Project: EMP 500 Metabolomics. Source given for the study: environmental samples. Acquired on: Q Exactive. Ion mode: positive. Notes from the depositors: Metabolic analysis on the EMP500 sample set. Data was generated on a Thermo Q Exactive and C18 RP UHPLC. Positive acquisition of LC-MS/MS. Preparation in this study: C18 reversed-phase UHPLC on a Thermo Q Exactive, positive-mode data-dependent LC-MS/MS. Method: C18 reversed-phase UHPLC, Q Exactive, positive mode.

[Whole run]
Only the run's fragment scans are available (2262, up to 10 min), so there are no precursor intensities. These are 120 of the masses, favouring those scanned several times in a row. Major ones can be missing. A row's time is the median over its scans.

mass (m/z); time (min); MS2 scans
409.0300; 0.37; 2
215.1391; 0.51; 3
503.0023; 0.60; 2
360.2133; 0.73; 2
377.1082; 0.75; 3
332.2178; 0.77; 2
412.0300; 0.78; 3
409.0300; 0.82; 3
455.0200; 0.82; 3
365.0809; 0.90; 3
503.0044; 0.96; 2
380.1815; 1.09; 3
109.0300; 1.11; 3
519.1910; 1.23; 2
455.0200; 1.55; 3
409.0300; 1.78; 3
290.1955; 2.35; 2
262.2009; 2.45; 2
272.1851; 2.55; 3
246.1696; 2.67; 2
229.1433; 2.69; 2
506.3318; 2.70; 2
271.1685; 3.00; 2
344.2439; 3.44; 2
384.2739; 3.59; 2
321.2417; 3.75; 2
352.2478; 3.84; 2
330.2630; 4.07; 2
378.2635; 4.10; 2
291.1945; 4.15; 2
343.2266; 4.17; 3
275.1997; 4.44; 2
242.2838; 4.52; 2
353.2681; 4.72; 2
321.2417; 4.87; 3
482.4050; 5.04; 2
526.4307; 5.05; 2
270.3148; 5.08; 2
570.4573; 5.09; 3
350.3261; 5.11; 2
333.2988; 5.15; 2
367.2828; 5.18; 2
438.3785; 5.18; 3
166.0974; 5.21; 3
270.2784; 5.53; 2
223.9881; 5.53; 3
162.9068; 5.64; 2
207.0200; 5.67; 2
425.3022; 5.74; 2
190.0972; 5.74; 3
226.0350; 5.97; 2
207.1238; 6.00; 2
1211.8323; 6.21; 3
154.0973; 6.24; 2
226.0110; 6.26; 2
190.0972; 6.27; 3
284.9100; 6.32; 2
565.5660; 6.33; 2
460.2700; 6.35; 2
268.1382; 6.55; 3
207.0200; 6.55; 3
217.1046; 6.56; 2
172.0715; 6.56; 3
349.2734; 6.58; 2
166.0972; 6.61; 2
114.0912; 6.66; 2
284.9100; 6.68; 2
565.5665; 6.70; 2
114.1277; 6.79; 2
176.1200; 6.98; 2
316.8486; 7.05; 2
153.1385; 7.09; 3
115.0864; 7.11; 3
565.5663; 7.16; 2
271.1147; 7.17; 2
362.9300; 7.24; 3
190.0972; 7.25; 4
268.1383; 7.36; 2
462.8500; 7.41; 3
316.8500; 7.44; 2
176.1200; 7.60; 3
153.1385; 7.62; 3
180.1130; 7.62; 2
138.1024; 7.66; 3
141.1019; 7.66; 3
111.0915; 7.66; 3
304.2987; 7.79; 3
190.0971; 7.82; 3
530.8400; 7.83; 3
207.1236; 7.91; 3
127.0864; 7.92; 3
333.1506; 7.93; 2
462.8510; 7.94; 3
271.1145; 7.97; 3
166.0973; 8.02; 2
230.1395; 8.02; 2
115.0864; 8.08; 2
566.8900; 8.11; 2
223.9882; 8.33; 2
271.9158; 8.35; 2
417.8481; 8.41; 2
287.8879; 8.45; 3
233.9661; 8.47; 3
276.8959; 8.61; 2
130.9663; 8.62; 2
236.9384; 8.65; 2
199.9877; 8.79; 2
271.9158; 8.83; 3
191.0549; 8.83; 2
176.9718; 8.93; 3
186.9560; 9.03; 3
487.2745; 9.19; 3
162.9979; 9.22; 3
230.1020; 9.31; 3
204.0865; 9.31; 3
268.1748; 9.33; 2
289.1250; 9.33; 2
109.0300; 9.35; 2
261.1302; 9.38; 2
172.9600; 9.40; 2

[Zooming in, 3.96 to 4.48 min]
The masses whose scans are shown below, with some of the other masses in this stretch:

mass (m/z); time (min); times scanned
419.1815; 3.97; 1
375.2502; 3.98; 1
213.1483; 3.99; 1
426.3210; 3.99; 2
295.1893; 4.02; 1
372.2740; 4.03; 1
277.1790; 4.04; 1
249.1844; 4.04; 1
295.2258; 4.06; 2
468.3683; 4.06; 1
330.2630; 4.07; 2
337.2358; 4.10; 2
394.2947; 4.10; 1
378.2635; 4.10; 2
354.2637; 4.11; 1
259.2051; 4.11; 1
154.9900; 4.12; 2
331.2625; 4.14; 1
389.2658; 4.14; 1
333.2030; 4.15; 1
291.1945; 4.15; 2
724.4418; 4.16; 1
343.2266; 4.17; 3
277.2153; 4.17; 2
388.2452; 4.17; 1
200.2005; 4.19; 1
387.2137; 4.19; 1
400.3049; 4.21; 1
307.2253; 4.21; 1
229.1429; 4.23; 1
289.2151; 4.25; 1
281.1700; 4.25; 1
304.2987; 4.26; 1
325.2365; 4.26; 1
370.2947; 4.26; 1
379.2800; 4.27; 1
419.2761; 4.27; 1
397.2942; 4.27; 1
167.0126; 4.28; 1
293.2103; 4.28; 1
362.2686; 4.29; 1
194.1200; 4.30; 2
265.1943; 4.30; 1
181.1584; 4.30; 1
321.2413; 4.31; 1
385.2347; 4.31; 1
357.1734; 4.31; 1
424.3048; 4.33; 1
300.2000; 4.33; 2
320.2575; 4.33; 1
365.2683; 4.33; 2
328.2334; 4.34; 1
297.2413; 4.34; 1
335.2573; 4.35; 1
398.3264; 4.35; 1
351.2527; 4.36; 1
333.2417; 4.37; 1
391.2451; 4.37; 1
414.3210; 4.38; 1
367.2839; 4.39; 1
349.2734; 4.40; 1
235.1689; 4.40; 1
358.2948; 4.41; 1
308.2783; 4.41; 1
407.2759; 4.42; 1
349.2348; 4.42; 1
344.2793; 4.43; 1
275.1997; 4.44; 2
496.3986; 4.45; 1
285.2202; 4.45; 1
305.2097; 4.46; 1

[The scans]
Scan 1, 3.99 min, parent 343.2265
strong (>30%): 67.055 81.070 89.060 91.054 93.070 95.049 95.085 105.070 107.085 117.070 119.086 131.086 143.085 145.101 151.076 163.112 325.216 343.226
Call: Composition C22H31O3+; not identified further.
Peak formulas, by exact mass:
- 343.226 precursor
- 325.216 C22H29O2+ (loss of H2O)
- 163.112 C11H15O+
- 151.076 C9H11O2+
- 145.101 C11H13+
- 143.085 C11H11+
- 131.086 C10H11+
- 119.086 C9H11+
- 117.070 C9H9+
- 107.085 C8H11+
- 105.070 C8H9+
- 95.085 C7H11+
- 95.049 C6H7O+
- 93.070 C7H9+
- 91.054 C7H7+
- 81.070 C6H9+
- 67.055 C5H7+

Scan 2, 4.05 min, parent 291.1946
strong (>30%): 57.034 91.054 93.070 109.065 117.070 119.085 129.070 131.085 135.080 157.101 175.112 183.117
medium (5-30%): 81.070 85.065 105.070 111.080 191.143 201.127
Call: Composition C18H27O3+; not identified further.
Peak formulas, by exact mass:
- 201.127 C14H17O+ (loss of C4H10O2)
- 191.143 C13H19O+
- 175.112 C12H15O+
- 157.101 C12H13+
- 135.080 C9H11O+
- 131.085 C10H11+
- 129.070 C10H9+
- 119.085 C9H11+
- 117.070 C9H9+
- 111.080 C7H11O+
- 109.065 C7H9O+
- 105.070 C8H9+
- 93.070 C7H9+
- 91.054 C7H7+
- 85.065 C5H9O+
- 81.070 C6H9+
- 57.034 C3H5O+

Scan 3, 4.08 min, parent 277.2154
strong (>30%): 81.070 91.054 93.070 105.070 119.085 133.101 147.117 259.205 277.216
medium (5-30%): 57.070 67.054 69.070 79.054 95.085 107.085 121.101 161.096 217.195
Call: Composition C18H29O2+; not identified further.
Peak formulas, by exact mass:
- 277.216 precursor
- 259.205 C18H27O+ (loss of H2O)
- 217.195 C16H25+ (loss of C2H4O2)
- 161.096 C11H13O+
- 147.117 C11H15+
- 133.101 C10H13+
- 121.101 C9H13+
- 119.085 C9H11+
- 107.085 C8H11+
- 105.070 C8H9+
- 95.085 C7H11+
- 93.070 C7H9+
- 91.054 C7H7+
- 81.070 C6H9+
- 79.054 C6H7+
- 69.070 C5H9+
- 67.054 C5H7+
- 57.070 C4H9+

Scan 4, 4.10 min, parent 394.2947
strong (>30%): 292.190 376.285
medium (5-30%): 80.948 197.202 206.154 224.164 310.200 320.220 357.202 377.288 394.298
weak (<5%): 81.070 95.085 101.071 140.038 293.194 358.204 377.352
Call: Composition C23H40NO4+; not identified further.
Peak formulas, by exact mass:
- 394.298 precursor
- 376.285 C23H38NO3+ (loss of H2O)
- 310.200 C17H28NO4+ (loss of C6H12)
- 292.190 C17H26NO3+
- 224.164 C13H22NO2+
- 206.154 C13H20NO+

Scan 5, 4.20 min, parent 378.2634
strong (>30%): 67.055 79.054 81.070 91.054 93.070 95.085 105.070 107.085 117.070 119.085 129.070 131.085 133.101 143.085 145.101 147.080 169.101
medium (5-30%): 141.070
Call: Composition C22H36NO4+; not identified further.
Peak formulas, by exact mass:
- 169.101 C13H13+
- 147.080 C10H11O+
- 145.101 C11H13+
- 143.085 C11H11+
- 141.070 C11H9+
- 133.101 C10H13+
- 131.085 C10H11+
- 129.070 C10H9+
- 119.085 C9H11+
- 117.070 C9H9+
- 107.085 C8H11+
- 105.070 C8H9+
- 95.085 C7H11+
- 93.070 C7H9+
- 91.054 C7H7+
- 81.070 C6H9+
- 79.054 C6H7+
- 67.055 C5H7+

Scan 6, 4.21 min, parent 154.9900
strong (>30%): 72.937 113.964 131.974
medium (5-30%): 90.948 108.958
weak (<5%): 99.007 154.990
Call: Likely inorganic or metal-containing ion.

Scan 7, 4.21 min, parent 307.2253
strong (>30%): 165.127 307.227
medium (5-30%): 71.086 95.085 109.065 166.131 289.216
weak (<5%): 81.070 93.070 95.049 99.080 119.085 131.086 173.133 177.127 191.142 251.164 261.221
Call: Composition C19H31O3+; not identified further.
Peak formulas, by exact mass:
- 307.227 precursor
- 289.216 C19H29O2+ (loss of H2O)
- 165.127 C11H17O+
- 109.065 C7H9O+
- 99.080 C6H11O+
- 95.085 C7H11+
- 81.070 C6H9+
- 71.086 C5H11+

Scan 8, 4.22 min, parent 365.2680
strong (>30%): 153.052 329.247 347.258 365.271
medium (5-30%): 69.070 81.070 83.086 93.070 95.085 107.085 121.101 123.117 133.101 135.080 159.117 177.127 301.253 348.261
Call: Ion C22H37O4+, likely [M+H]+ of C22H36O4; structure open.
Peak formulas, by exact mass:
- 365.271 precursor
- 347.258 C22H35O3+ (loss of H2O)
- 329.247 C22H33O2+ (loss of 2 H2O)
- 301.253 C21H33O+ (loss of CH2O2 + H2O)
- 177.127 C12H17O+
- 159.117 C12H15+
- 135.080 C9H11O+
- 133.101 C10H13+
- 123.117 C9H15+
- 121.101 C9H13+
- 107.085 C8H11+
- 95.085 C7H11+
- 93.070 C7H9+
- 83.086 C6H11+
- 81.070 C6H9+
- 69.070 C5H9+

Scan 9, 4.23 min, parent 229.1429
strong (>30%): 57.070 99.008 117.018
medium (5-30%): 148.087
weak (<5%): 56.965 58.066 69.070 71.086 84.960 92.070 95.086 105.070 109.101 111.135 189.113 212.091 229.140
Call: Ion C12H21O4+, likely [M+H]+ of C12H20O4; structure open.
Peak formulas, by exact mass:
- 117.018 C4H5O4+
- 99.008 C4H3O3+
- 71.086 C5H11+
- 57.070 C4H9+

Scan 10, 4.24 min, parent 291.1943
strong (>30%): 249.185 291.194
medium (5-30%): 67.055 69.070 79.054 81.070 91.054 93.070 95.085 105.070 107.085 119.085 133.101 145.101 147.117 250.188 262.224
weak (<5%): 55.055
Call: Composition C18H27O3+; not identified further. A better scan would help confirm this.
Peak formulas, by exact mass:
- 291.194 precursor
- 249.185 C16H25O2+ (loss of C2H2O)
- 147.117 C11H15+
- 145.101 C11H13+
- 133.101 C10H13+
- 119.085 C9H11+
- 107.085 C8H11+
- 105.070 C8H9+
- 95.085 C7H11+
- 93.070 C7H9+
- 91.054 C7H7+
- 81.070 C6H9+
- 79.054 C6H7+
- 69.070 C5H9+
- 67.055 C5H7+
- 55.055 C4H7+

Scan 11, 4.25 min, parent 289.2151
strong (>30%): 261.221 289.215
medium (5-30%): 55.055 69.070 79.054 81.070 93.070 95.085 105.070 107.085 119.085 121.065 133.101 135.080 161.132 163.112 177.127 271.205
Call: Composition C19H29O2+; not identified further.
Peak formulas, by exact mass:
- 289.215 precursor
- 271.205 C19H27O+ (loss of H2O)
- 261.221 C18H29O+ (loss of CO)
- 177.127 C12H17O+
- 163.112 C11H15O+
- 161.132 C12H17+
- 135.080 C9H11O+
- 133.101 C10H13+
- 121.065 C8H9O+
- 119.085 C9H11+
- 107.085 C8H11+
- 105.070 C8H9+
- 95.085 C7H11+
- 93.070 C7H9+
- 81.070 C6H9+
- 79.054 C6H7+
- 69.070 C5H9+
- 55.055 C4H7+

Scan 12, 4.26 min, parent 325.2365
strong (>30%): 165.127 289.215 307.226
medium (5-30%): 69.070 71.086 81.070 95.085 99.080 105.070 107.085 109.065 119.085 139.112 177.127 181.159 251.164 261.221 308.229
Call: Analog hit: FA 18:2;O | [M+H]+ | delta +27.9949 | +CO. So [M+H]+ of C19H32O4. The scaffold is a hypothesis.
Peak formulas, by exact mass:
- 307.226 C19H31O3+ (loss of H2O)
- 289.215 C19H29O2+ (loss of 2 H2O)
- 261.221 C18H29O+ (loss of CH2O2 + H2O)
- 251.164 C15H23O3+ (loss of C4H10O)
- 181.159 C12H21O+
- 177.127 C12H17O+
- 165.127 C11H17O+
- 139.112 C9H15O+
- 119.085 C9H11+
- 109.065 C7H9O+
- 107.085 C8H11+
- 105.070 C8H9+
- 99.080 C6H11O+
- 95.085 C7H11+
- 81.070 C6H9+

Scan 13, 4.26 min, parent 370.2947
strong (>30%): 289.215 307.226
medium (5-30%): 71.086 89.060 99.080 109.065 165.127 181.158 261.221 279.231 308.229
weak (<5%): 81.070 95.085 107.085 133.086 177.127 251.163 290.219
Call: Ion C21H40NO4+, likely [M+NH4]+ of C21H36O4; structure open.
Peak formulas, by exact mass:
- 307.226 C19H31O3+
- 289.215 C19H29O2+
- 279.231 C18H31O2+ (loss of C3H9NO2)
- 261.221 C18H29O+
- 181.158 C12H21O+
- 165.127 C11H17O+
- 109.065 C7H9O+
- 99.080 C6H11O+
- 95.085 C7H11+
- 81.070 C6H9+
- 71.086 C5H11+

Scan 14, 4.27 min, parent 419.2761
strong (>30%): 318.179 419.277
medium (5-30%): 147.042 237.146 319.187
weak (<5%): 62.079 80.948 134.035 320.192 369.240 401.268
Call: Ion C23H40NaO5+, likely [M+Na]+ of C23H40O5; structure open.
Peak formulas, by exact mass:
- 419.277 precursor
- 401.268 C23H38NaO4+ (loss of H2O)
- 319.187 C17H28NaO4+
- 318.179 C17H27NaO4+•
- 237.146 C12H22NaO3+
- 147.042 C7H8NaO2+

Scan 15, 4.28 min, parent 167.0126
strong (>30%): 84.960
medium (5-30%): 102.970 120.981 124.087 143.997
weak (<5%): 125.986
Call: Likely inorganic or metal-containing ion.

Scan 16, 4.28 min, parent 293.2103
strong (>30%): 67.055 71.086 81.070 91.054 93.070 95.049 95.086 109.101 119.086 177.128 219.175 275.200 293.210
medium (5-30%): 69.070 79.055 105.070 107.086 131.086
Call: Composition C18H29O3+; not identified further.
Peak formulas, by exact mass:
- 293.210 precursor
- 275.200 C18H27O2+ (loss of H2O)
- 219.175 C15H23O+ (loss of C3H6O2)
- 177.128 C12H17O+
- 131.086 C10H11+
- 119.086 C9H11+
- 109.101 C8H13+
- 107.086 C8H11+
- 105.070 C8H9+
- 95.086 C7H11+
- 95.049 C6H7O+
- 93.070 C7H9+
- 91.054 C7H7+
- 81.070 C6H9+
- 79.055 C6H7+
- 71.086 C5H11+
- 69.070 C5H9+
- 67.055 C5H7+

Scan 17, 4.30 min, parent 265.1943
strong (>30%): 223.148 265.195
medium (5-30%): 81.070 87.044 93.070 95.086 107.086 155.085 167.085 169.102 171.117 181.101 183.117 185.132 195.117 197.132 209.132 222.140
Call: Composition C20H25+; not identified further.
Peak formulas, by exact mass:
- 265.195 precursor
- 223.148 C17H19+ (loss of C3H6)
- 222.140 C17H18+•
- 209.132 C16H17+ (loss of C4H8)
- 197.132 C15H17+ (loss of C5H8)
- 195.117 C15H15+ (loss of C5H10)
- 185.132 C14H17+ (loss of C6H8)
- 183.117 C14H15+ (loss of C6H10)
- 181.101 C14H13+ (loss of C6H12)
- 171.117 C13H15+ (loss of C7H10)
- 169.102 C13H13+ (loss of C7H12)
- 167.085 C13H11+ (loss of C7H14)
- 155.085 C12H11+
- 107.086 C8H11+
- 95.086 C7H11+
- 93.070 C7H9+
- 81.070 C6H9+

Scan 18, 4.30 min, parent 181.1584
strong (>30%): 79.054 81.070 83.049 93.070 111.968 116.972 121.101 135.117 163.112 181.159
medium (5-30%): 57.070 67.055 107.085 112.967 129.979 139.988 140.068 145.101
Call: Composition C12H21O+; not identified further.
Chance of each structure for C12H20O [M+H]+:
- 2,4-Dodecadienal, CCCCCCCC=CC=CC=O 0.09
- 6-methylundeca-5,9-dien-2-one, CC=CCCC(C)=CCCC(C)=O 0.06
- CC1CCCC2(C)CCCC3OC132 0.05
- not listed 0.80
Peak formulas, by exact mass:
- 181.159 precursor
- 135.117 C10H15+ (loss of C2H6O)
- 121.101 C9H13+ (loss of C3H8O)
- 107.085 C8H11+ (loss of C4H10O)
- 93.070 C7H9+ (loss of C5H12O)
- 83.049 C5H7O+ (loss of C7H14)
- 81.070 C6H9+
- 79.054 C6H7+
- 67.055 C5H7+
- 57.070 C4H9+

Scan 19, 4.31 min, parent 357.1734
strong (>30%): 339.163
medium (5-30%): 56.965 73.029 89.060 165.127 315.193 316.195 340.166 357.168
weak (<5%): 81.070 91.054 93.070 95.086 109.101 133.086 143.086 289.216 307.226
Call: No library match. Ranked ion formulas (unconfirmed): C18H29O5S+, score 0.14; C13H26N4NaO6+, score 0.08. Mass differences fit H2O to 339.163. Fragments with one fitting formula: 165.127 C11H17O+, 89.060 C4H9O2+, 73.029 C3H5O2+.

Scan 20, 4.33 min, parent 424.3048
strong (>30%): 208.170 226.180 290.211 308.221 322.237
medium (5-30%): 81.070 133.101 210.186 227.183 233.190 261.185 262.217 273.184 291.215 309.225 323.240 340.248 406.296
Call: Composition C24H42NO5+; not identified further.
Peak formulas, by exact mass:
- 406.296 C24H40NO4+ (loss of H2O)
- 340.248 C19H34NO4+ (loss of C5H8O)
- 322.237 C19H32NO3+
- 308.221 C18H30NO3+
- 290.211 C18H28NO2+
- 262.217 C17H28NO+
- 261.185 C17H25O2+
- 233.190 C16H25O+
- 226.180 C13H24NO2+
- 210.186 C13H24NO+
- 208.170 C13H22NO+
- 133.101 C10H13+
- 81.070 C6H9+

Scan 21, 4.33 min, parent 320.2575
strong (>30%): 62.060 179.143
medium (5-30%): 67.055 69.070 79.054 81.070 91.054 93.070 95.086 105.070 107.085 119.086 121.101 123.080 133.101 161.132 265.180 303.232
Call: Level 3: NAE 18:4 | C20H33NO2 | [M+H]+.
Peak formulas, by exact mass:
- 303.232 C20H31O2+ (loss of NH3)
- 179.143 C12H19O+
- 161.132 C12H17+
- 133.101 C10H13+
- 123.080 C8H11O+
- 121.101 C9H13+
- 119.086 C9H11+
- 107.085 C8H11+
- 105.070 C8H9+
- 95.086 C7H11+
- 93.070 C7H9+
- 91.054 C7H7+
- 81.070 C6H9+
- 79.054 C6H7+
- 69.070 C5H9+
- 67.055 C5H7+
- 62.060 C2H8NO+

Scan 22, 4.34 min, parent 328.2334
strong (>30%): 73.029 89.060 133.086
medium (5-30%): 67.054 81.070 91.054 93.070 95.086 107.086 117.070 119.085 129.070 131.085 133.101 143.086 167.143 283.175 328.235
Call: Best ion formula, uncertain: C22H31O2+. What was isolated is the M+1 isotope of that ion.

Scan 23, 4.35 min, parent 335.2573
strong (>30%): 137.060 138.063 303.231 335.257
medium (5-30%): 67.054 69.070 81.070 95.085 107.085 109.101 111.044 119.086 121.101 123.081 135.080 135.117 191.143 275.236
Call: Ion C21H35O3+, likely [M+H]+ of C21H34O3; structure open.
Chance of each structure for C21H34O3 [M+H]+:
- methyl 9-(3,4-dimethyl-5-pent-1-enylfuran-2-yl)nonanoate, CCCC=Cc1oc(CCCCCCCCC(=O)OC)c(C)c1C 0.08
- CCCc1oc(C=CCCCCCCCCC(=O)OC)c(C)c1C (in silico) 0.08
- not listed 0.84
Peak formulas, by exact mass:
- 335.257 precursor
- 303.231 C20H31O2+ (loss of CH4O)
- 275.236 C19H31O+ (loss of C2H4O2)
- 191.143 C13H19O+
- 137.060 C8H9O2+
- 135.117 C10H15+
- 135.080 C9H11O+
- 123.081 C8H11O+
- 121.101 C9H13+
- 119.086 C9H11+
- 111.044 C6H7O2+
- 109.101 C8H13+
- 107.085 C8H11+
- 95.085 C7H11+
- 81.070 C6H9+
- 69.070 C5H9+
- 67.054 C5H7+

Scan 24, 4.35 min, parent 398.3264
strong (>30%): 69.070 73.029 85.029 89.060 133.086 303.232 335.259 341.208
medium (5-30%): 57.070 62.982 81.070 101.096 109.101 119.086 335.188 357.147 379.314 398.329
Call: Best ion formula, uncertain: C23H44NO4+.
Peak formulas, by exact mass:
- 398.329 precursor
- 335.259 C21H35O3+
- 303.232 C20H31O2+
- 119.086 C9H11+
- 109.101 C8H13+
- 101.096 C6H13O+
- 85.029 C4H5O2+
- 81.070 C6H9+
- 73.029 C3H5O2+
- 69.070 C5H9+
- 57.070 C4H9+

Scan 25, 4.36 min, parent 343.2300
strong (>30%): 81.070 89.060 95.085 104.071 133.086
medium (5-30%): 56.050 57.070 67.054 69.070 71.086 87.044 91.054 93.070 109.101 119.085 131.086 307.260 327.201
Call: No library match. No formula scored well. Fragments with one fitting formula: 133.086 C6H13O3+, 131.086 C10H11+, 119.085 C9H11+, 109.101 C8H13+, 104.071 C4H10NO2+, 95.085 C7H11+, 93.070 C7H9+, 91.054 C7H7+, 89.060 C4H9O2+, 87.044 C4H7O2+, 81.070 C6H9+, 71.086 C5H11+, 69.070 C5H9+, 67.054 C5H7+, 57.070 C4H9+, 56.050 C3H6N+. Possible markers: 133.086 (polyethylene glycol unit), 89.060 (polyethylene glycol unit).

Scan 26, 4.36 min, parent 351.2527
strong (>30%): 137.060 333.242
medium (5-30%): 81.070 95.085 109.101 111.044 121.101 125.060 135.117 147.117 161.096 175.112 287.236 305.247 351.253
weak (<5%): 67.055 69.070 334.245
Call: Composition C21H35O4+; not identified further.
Peak formulas, by exact mass:
- 351.253 precursor
- 333.242 C21H33O3+ (loss of H2O)
- 305.247 C20H33O2+ (loss of CH2O2)
- 287.236 C20H31O+ (loss of CH2O2 + H2O)
- 175.112 C12H15O+
- 161.096 C11H13O+
- 147.117 C11H15+
- 137.060 C8H9O2+
- 135.117 C10H15+
- 125.060 C7H9O2+
- 121.101 C9H13+
- 111.044 C6H7O2+
- 109.101 C8H13+
- 95.085 C7H11+
- 81.070 C6H9+
- 69.070 C5H9+
- 67.055 C5H7+

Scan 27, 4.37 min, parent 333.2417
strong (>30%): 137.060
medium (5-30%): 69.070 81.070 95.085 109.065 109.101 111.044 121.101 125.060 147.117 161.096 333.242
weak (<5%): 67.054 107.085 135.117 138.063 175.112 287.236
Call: Composition C21H33O3+; not identified further.
Peak formulas, by exact mass:
- 333.242 precursor
- 287.236 C20H31O+ (loss of CH2O2)
- 175.112 C12H15O+
- 161.096 C11H13O+
- 147.117 C11H15+
- 137.060 C8H9O2+
- 135.117 C10H15+
- 125.060 C7H9O2+
- 121.101 C9H13+
- 111.044 C6H7O2+
- 109.101 C8H13+
- 109.065 C7H9O+
- 107.085 C8H11+
- 95.085 C7H11+
- 81.070 C6H9+
- 69.070 C5H9+
- 67.054 C5H7+

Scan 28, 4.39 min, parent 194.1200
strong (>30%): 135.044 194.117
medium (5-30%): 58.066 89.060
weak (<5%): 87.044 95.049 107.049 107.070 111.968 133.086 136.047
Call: Ion C11H16NO2+, likely [M+H]+ of C11H15NO2; structure open.
Chance of each structure for C11H15NO2 [M+H]+:
- Butyl 4-aminobenzoate, CCCCOC(=O)c1ccc(N)cc1 0.20
- pentyl pyridine-4-carboxylate, CCCCCOC(=O)c1ccncc1 0.04
- not listed 0.76
Peak formulas, by exact mass:
- 194.117 precursor
- 135.044 C8H7O2+ (loss of C3H9N)
- 107.049 C7H7O+ (loss of C4H9NO)
- 87.044 C4H7O2+
- 58.066 C3H8N+

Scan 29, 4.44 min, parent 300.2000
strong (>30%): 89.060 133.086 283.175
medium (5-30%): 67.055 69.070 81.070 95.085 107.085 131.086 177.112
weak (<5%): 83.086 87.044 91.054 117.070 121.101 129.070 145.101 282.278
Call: [M+NH4]+ of C12H26O7, probably Hexaethylene glycol, OCCOCCOCCOCCOCCOCCO. Class: Organooxygen compounds.
Chance of each structure for C12H26O7 [M+NH4]+:
- Hexaethylene glycol, OCCOCCOCCOCCOCCOCCO 0.89
- not listed 0.11
Peak formulas, by exact mass:
- 283.175 C12H27O7+ (loss of NH3)
- 145.101 C11H13+
- 133.086 C6H13O3+
- 131.086 C10H11+
- 117.070 C9H9+
- 107.085 C8H11+
- 95.085 C7H11+
- 89.060 C4H9O2+
- 83.086 C6H11+
- 81.070 C6H9+
- 69.070 C5H9+
- 67.055 C5H7+

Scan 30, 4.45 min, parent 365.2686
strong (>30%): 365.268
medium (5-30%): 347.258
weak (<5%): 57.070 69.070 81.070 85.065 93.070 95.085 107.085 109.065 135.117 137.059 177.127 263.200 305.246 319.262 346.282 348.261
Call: Composition C22H37O4+; not identified further.
Peak formulas, by exact mass:
- 365.268 precursor
- 347.258 C22H35O3+ (loss of H2O)
- 319.262 C21H35O2+ (loss of CH2O2)
- 263.200 C17H27O2+
- 177.127 C12H17O+
- 137.059 C8H9O2+
- 135.117 C10H15+
- 109.065 C7H9O+
- 107.085 C8H11+
- 95.085 C7H11+
- 93.070 C7H9+
- 85.065 C5H9O+
- 81.070 C6H9+
- 69.070 C5H9+
- 57.070 C4H9+

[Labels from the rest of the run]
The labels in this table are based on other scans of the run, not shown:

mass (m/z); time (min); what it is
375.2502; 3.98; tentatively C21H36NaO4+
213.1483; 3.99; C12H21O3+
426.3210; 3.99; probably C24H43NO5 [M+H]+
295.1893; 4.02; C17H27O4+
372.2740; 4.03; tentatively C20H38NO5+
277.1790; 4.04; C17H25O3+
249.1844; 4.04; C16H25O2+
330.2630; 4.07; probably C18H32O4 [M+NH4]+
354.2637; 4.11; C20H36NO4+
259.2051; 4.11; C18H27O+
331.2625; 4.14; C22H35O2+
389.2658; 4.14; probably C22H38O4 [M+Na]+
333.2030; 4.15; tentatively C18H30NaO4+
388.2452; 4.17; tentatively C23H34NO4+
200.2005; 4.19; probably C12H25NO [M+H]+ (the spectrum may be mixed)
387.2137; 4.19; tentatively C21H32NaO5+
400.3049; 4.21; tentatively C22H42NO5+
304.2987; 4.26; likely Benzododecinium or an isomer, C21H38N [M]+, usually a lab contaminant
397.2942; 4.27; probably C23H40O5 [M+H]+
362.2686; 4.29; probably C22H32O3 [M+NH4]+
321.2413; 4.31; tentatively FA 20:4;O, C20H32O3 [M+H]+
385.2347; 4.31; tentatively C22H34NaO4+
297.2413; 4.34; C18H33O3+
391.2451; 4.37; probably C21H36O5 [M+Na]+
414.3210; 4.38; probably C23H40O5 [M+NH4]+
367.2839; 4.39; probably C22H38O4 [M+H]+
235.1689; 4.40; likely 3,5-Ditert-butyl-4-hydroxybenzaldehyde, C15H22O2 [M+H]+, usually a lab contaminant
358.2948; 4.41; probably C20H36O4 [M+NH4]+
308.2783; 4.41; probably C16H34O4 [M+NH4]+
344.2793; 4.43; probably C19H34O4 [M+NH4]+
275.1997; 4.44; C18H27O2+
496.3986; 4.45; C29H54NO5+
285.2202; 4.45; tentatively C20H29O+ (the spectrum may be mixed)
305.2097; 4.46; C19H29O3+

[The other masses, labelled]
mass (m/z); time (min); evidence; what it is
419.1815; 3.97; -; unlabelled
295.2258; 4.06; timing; probably [M+H-H2O]+ of the molecule that gives 330.2630 (C18H32O4)
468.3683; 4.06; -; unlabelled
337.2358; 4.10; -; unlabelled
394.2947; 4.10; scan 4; C23H40NO4+
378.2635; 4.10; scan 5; C22H36NO4+
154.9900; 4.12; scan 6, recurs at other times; probably an inorganic or metal-containing ion (perhaps background, or a peak's tail)
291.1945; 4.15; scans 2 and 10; C18H27O3+
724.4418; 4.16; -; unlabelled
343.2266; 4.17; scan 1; C22H31O3+
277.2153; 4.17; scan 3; C18H29O2+
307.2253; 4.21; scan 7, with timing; probably [M+H-H2O]+ of the molecule that gives 325.2365 (C19H32O4)
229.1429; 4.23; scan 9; probably C12H20O4 [M+H]+
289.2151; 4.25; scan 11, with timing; probably [M+H-2H2O]+ of the molecule that gives 325.2365 (C19H32O4)
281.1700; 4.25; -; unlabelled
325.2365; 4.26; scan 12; probably C19H32O4 [M+H]+
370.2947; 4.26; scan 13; probably C21H36O4 [M+NH4]+
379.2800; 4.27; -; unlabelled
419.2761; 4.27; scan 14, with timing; probably [M+Na]+ of the molecule that gives 397.2942 (C23H40O5)
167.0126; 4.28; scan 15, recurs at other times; probably an inorganic or metal-containing ion (perhaps background, or a peak's tail)
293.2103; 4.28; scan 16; C18H29O3+
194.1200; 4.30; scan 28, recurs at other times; probably C11H15NO2 [M+H]+ (perhaps background, or a peak's tail)
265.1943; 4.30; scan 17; C20H25+
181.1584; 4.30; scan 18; C12H21O+
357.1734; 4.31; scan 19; unlabelled
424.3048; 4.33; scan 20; C24H42NO5+
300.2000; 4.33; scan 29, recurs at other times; likely Hexaethylene glycol, C12H26O7 [M+NH4]+, usually a lab contaminant (perhaps background, or a peak's tail)
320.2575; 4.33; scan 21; NAE 18:4, C20H33NO2 [M+H]+
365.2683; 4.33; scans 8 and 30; probably C22H36O4 [M+H]+
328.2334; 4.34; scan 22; perhaps an isotope peak of C22H31O2+
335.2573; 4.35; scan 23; probably C21H34O3 [M+H]+
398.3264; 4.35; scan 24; tentatively C23H44NO4+
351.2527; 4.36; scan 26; C21H35O4+
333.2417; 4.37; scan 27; C21H33O3+
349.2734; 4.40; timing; probably [M+H-H2O]+ of the molecule that gives 367.2839 (C22H38O4)
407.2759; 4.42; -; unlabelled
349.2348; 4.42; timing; probably [M+Na]+ of the molecule that gives 344.2793 (C19H34O4)

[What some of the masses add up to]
- At 4.07 min, 2 masses probably come from one molecule, C18H32O4: 330.2630 [M+NH4]+ and 295.2258 [M+H-H2O]+.
- At 4.26 min, 3 masses probably come from one molecule, C19H32O4: 325.2365 [M+H]+, 307.2253 [M+H-H2O]+ and 289.2151 [M+H-2H2O]+.
- At 4.27 min, 2 masses probably come from one molecule, C23H40O5: 397.2942 [M+H]+ and 419.2761 [M+Na]+.
- At 4.39 min, 2 masses probably come from one molecule, C22H38O4: 367.2839 [M+H]+ and 349.2734 [M+H-H2O]+.
- At 4.43 min, 2 masses probably come from one molecule, C19H34O4: 344.2793 [M+NH4]+ and 349.2348 [M+Na]+.